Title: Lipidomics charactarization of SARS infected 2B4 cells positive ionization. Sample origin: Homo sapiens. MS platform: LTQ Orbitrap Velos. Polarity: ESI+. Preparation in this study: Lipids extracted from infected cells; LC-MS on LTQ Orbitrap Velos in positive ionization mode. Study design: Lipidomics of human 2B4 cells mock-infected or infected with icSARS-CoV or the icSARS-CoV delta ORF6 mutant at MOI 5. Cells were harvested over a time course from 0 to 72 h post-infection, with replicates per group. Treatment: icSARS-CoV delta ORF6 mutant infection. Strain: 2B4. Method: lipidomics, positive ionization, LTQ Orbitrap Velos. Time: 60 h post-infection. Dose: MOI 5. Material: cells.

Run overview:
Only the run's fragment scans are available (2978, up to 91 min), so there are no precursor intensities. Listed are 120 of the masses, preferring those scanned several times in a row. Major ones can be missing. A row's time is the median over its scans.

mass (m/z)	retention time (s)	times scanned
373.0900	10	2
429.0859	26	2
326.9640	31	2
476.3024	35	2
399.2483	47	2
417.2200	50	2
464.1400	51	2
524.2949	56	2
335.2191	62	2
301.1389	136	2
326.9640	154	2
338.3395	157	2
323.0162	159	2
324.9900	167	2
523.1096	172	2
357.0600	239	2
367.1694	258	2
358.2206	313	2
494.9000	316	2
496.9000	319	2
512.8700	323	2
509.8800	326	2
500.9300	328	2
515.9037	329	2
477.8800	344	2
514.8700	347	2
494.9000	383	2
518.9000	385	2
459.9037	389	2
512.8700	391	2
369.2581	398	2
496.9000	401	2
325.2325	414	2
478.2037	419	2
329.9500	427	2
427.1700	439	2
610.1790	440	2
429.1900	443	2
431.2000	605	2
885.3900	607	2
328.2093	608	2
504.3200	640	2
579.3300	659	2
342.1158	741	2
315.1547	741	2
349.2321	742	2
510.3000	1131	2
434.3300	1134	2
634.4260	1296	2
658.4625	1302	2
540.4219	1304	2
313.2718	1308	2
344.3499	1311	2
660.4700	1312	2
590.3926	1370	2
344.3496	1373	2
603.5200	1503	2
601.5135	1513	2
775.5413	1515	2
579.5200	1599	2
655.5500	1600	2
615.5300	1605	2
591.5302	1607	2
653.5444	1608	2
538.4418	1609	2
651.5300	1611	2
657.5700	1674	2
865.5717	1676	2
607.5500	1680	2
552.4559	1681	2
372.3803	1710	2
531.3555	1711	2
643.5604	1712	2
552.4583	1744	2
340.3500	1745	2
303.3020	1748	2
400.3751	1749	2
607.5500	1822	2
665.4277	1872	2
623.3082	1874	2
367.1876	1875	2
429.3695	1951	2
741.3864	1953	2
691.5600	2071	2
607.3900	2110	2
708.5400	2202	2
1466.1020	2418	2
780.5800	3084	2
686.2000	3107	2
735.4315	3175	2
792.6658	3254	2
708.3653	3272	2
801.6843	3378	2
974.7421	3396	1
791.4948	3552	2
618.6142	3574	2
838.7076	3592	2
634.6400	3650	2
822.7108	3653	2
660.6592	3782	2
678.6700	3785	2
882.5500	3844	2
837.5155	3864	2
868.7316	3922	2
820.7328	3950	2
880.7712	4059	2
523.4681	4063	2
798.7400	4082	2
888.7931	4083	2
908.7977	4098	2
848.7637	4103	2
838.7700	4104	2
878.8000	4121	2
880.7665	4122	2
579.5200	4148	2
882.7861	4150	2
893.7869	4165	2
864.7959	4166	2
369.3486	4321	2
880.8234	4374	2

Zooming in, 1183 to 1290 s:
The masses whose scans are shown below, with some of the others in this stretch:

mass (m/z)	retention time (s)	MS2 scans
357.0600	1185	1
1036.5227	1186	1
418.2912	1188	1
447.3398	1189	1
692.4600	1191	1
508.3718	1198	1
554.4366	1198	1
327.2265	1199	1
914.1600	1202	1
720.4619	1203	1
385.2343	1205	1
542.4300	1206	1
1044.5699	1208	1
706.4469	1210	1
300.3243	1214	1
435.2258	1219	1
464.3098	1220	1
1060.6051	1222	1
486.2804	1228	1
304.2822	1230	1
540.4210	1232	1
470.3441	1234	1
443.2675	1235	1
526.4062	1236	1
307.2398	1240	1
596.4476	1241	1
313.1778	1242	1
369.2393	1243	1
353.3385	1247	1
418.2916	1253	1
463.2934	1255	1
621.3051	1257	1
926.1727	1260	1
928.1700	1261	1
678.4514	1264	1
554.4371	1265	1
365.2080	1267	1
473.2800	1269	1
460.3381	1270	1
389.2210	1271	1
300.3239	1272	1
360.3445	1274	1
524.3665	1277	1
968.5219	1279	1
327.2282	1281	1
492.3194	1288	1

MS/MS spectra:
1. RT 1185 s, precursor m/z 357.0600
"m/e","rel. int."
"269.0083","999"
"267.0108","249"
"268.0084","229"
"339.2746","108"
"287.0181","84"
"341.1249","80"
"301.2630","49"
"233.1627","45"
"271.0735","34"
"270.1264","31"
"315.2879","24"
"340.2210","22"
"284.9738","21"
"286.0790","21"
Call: Likely inorganic or metal-containing ion. A better scan would help confirm this.

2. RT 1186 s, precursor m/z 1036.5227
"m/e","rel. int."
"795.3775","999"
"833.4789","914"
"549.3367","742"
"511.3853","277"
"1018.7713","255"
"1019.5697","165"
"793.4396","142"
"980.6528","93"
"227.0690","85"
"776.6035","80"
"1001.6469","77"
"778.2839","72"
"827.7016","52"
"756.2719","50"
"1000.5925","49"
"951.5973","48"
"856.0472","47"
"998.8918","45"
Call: Best ion formula, uncertain: C49H82NO22+. A better scan would help confirm this.

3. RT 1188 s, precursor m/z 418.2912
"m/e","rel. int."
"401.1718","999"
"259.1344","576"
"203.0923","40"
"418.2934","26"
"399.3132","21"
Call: Best ion formula, uncertain: C25H40NO4+. A better scan would help confirm this. Much of the strong signal is not assigned to this ion.

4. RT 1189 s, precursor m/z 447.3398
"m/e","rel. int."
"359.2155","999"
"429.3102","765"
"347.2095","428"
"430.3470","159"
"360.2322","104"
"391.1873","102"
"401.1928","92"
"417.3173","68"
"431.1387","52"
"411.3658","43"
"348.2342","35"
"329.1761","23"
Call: Best ion formula, uncertain: C26H48NaO4+. A better scan would help confirm this. Much of the strong signal is not assigned to this ion.

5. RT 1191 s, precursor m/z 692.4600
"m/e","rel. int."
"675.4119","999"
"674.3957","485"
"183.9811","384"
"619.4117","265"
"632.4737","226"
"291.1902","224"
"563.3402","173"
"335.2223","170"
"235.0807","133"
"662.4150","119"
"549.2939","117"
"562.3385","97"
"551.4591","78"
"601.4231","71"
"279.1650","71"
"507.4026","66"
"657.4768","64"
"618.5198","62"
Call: Best ion formula, uncertain: C41H62N3O6+. A better scan would help confirm this. Much of the strong signal is not assigned to this ion.

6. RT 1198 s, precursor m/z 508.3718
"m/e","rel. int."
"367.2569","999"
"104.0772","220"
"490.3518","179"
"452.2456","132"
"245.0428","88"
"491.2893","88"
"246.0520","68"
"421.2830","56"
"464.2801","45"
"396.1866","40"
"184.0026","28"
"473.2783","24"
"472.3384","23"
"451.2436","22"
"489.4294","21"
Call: Best ion formula, uncertain: C26H55NO6P+.
Annotated peaks:
- 367.2569 C18H40O5P+ (loss of C8H15NO)

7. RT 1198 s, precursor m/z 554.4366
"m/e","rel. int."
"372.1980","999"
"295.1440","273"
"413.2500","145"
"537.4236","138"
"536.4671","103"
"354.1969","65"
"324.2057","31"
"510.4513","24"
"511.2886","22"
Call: Best ion formula, uncertain: C32H60NO6+. A better scan would help confirm this. Much of the strong signal is not assigned to this ion.

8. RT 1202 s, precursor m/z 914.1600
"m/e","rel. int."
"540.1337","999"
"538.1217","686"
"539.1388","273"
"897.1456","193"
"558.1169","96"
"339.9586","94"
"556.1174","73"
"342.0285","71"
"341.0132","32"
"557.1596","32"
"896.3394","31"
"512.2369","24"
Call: Best ion formula, uncertain: C27H45N7O20P3S+. What was isolated is the M+2 isotope of that ion.

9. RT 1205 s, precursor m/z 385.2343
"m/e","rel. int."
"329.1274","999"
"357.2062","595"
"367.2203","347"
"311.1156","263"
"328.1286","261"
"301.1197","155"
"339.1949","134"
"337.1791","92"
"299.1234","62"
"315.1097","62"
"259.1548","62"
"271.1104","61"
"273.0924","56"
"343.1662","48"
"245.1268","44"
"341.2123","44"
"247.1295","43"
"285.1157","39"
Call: Best ion formula, uncertain: C24H33O4+. A better scan would help confirm this. Much of the strong signal is not assigned to this ion.

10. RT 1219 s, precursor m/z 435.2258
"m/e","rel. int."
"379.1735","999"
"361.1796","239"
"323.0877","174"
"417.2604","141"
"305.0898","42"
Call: Formula candidates: C26H31N2O4+ 0.10.

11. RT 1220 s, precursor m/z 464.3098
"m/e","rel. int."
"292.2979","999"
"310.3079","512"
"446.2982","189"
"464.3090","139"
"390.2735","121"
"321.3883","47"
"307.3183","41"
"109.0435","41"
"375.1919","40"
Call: Lipid LPE O-18:2 (C23H46NO6P, [M+H]+); chains and positions are not fixed.
Annotated peaks:
- 292.2979 C20H38N+ (loss of C3H9O6P)
- 310.3079 C20H40NO+ (loss of C3H7O5P)
- 390.2735 C20H41NO4P+ (loss of C3H6O2)
- 446.2982 C23H45NO5P+ (loss of H2O)
- 464.3090 C23H47NO6P+ (precursor)

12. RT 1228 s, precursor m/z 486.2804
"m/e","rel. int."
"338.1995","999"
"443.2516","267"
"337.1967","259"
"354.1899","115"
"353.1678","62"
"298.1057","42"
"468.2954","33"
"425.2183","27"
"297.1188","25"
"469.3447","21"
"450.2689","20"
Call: Best ion formula, uncertain: C28H40NO6+. A better scan would help confirm this.
Annotated peaks:
- 298.1057 C17H16NO4+ (loss of C11H24O2)
- 338.1995 C26H26+•
- 354.1899 C18H28NO6+ (loss of C10H12)

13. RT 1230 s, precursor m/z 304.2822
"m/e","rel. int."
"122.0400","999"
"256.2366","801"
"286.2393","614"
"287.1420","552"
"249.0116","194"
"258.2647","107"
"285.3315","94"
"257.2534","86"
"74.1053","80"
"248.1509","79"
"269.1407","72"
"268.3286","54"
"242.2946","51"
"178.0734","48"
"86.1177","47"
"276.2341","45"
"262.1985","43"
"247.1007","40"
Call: Best ion formula, uncertain: C17H38NO3+. A better scan would help confirm this. Much of the strong signal is not assigned to this ion.

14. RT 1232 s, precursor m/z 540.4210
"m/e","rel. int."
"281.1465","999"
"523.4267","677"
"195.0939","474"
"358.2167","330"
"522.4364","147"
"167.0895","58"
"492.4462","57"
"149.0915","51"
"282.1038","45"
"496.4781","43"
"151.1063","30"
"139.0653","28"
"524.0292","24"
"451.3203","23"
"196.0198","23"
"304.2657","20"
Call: Best ion formula, uncertain: C31H58NO6+. A better scan would help confirm this.

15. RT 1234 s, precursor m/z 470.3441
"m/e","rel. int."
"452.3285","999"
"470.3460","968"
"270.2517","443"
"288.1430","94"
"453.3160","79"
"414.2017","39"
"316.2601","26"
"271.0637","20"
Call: Best ion formula, uncertain: C26H48NO6+.

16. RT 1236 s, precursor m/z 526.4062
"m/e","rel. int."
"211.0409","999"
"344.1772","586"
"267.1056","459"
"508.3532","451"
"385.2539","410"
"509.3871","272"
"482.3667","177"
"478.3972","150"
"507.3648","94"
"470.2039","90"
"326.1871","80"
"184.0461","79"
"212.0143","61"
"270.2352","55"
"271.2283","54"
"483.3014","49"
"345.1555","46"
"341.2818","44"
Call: Best ion formula, uncertain: C30H56NO6+. A better scan would help confirm this.

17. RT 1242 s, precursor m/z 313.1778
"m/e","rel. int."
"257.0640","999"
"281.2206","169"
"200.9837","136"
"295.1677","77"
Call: Best ion formula, uncertain: C20H25O3+. A better scan would help confirm this. Much of the strong signal is not assigned to this ion.

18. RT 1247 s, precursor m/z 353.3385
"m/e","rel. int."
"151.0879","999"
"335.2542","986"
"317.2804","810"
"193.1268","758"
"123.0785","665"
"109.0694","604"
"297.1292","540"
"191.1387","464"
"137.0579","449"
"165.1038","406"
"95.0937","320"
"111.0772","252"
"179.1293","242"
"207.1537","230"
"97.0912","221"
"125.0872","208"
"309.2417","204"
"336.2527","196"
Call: The ion is C23H45O2+. A better scan would help confirm this. Much of the strong signal is not assigned to this ion.

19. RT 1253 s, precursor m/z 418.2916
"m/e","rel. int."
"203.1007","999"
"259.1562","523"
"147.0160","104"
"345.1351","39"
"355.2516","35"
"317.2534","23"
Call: Best ion formula, uncertain: C25H40NO4+. A better scan would help confirm this. Much of the strong signal is not assigned to this ion.

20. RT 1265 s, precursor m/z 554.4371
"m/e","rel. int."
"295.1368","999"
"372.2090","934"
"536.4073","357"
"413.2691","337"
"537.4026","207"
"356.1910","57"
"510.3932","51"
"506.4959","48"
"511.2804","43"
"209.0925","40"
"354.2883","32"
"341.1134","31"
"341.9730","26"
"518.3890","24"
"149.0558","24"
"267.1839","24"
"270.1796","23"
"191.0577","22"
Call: The ion is C32H60NO6+. A better scan would help confirm this.

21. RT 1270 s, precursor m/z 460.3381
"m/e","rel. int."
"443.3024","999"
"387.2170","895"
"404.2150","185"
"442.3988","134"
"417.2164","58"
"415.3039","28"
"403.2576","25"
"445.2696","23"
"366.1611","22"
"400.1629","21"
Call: Best ion formula, uncertain: C28H46NO4+. A better scan would help confirm this. Much of the strong signal is not assigned to this ion.

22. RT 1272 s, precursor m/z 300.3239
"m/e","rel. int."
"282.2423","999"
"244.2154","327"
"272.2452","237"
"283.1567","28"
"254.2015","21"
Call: The ion is C19H42NO+. A better scan would help confirm this. Much of the strong signal is not assigned to this ion.

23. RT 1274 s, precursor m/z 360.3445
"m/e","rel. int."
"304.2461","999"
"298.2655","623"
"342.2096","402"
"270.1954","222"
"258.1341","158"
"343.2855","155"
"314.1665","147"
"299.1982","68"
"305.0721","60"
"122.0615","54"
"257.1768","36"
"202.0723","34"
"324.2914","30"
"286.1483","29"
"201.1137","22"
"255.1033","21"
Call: Best ion formula, uncertain: C21H46NO3+. Much of the strong signal is not assigned to this ion.

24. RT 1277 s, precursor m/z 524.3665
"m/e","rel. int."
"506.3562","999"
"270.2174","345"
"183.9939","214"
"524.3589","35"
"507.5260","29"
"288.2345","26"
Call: Best ion formula, uncertain: C26H55NO7P+.
Annotated peaks:
- 506.3562 C26H53NO6P+ (loss of H2O)

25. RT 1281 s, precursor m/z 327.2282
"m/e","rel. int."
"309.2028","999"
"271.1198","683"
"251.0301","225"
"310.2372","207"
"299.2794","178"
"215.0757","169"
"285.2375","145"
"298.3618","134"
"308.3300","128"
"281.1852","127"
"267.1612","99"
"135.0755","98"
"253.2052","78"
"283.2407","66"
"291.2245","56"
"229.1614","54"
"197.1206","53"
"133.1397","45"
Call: Best ion formula, uncertain: C22H31O2+. A better scan would help confirm this. Much of the strong signal is not assigned to this ion.

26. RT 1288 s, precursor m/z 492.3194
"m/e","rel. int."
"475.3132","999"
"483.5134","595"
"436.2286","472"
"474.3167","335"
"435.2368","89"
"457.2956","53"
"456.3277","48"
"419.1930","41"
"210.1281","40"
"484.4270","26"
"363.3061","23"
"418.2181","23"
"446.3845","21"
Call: Best ion formula, uncertain: C28H47NO4P+. Another ion of the same compound would help confirm this. Much of the strong signal is not assigned to this ion.

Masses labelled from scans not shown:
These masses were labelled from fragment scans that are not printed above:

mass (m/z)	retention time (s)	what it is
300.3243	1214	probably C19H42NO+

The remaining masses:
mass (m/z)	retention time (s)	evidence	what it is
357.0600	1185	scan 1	probably an inorganic or metal-containing ion
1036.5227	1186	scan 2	tentatively C49H82NO22+
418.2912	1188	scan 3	tentatively C25H40NO4+ (the spectrum may be mixed)
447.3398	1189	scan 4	tentatively C26H48NaO4+ (the spectrum may be mixed)
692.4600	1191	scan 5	tentatively C41H62N3O6+ (the spectrum may be mixed)
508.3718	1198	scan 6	tentatively C26H55NO6P+
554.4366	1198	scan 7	tentatively C32H60NO6+ (the spectrum may be mixed)
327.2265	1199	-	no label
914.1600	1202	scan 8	perhaps an isotope peak of C27H45N7O20P3S+
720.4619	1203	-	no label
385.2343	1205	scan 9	tentatively C24H33O4+ (the spectrum may be mixed)
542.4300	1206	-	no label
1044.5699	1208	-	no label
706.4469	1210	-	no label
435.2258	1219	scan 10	no label
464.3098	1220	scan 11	LPE O-18:2, C23H46NO6P [M+H]+
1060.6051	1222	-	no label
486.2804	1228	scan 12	tentatively C28H40NO6+
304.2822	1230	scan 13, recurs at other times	tentatively C17H38NO3+ (the spectrum may be mixed) (perhaps background, or a peak's tail)
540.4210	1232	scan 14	tentatively C31H58NO6+
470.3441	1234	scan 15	tentatively C26H48NO6+
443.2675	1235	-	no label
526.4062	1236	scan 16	tentatively C30H56NO6+
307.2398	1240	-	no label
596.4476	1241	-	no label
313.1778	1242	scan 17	tentatively C20H25O3+ (the spectrum may be mixed)
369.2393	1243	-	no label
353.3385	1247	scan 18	probably C23H45O2+ (the spectrum may be mixed)
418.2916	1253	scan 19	tentatively C25H40NO4+ (the spectrum may be mixed)
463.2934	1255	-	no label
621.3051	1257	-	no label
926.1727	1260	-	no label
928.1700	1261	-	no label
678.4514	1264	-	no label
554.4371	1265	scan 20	probably C32H60NO6+
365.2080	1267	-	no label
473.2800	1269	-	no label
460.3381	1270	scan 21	tentatively C28H46NO4+ (the spectrum may be mixed)
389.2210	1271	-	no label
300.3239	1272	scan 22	probably C19H42NO+ (the spectrum may be mixed)
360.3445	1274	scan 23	tentatively C21H46NO3+ (the spectrum may be mixed)
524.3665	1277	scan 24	tentatively C26H55NO7P+
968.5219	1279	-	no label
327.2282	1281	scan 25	tentatively C22H31O2+ (the spectrum may be mixed)
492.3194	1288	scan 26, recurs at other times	tentatively C28H47NO4P+ (the spectrum may be mixed) (perhaps background, or a peak's tail)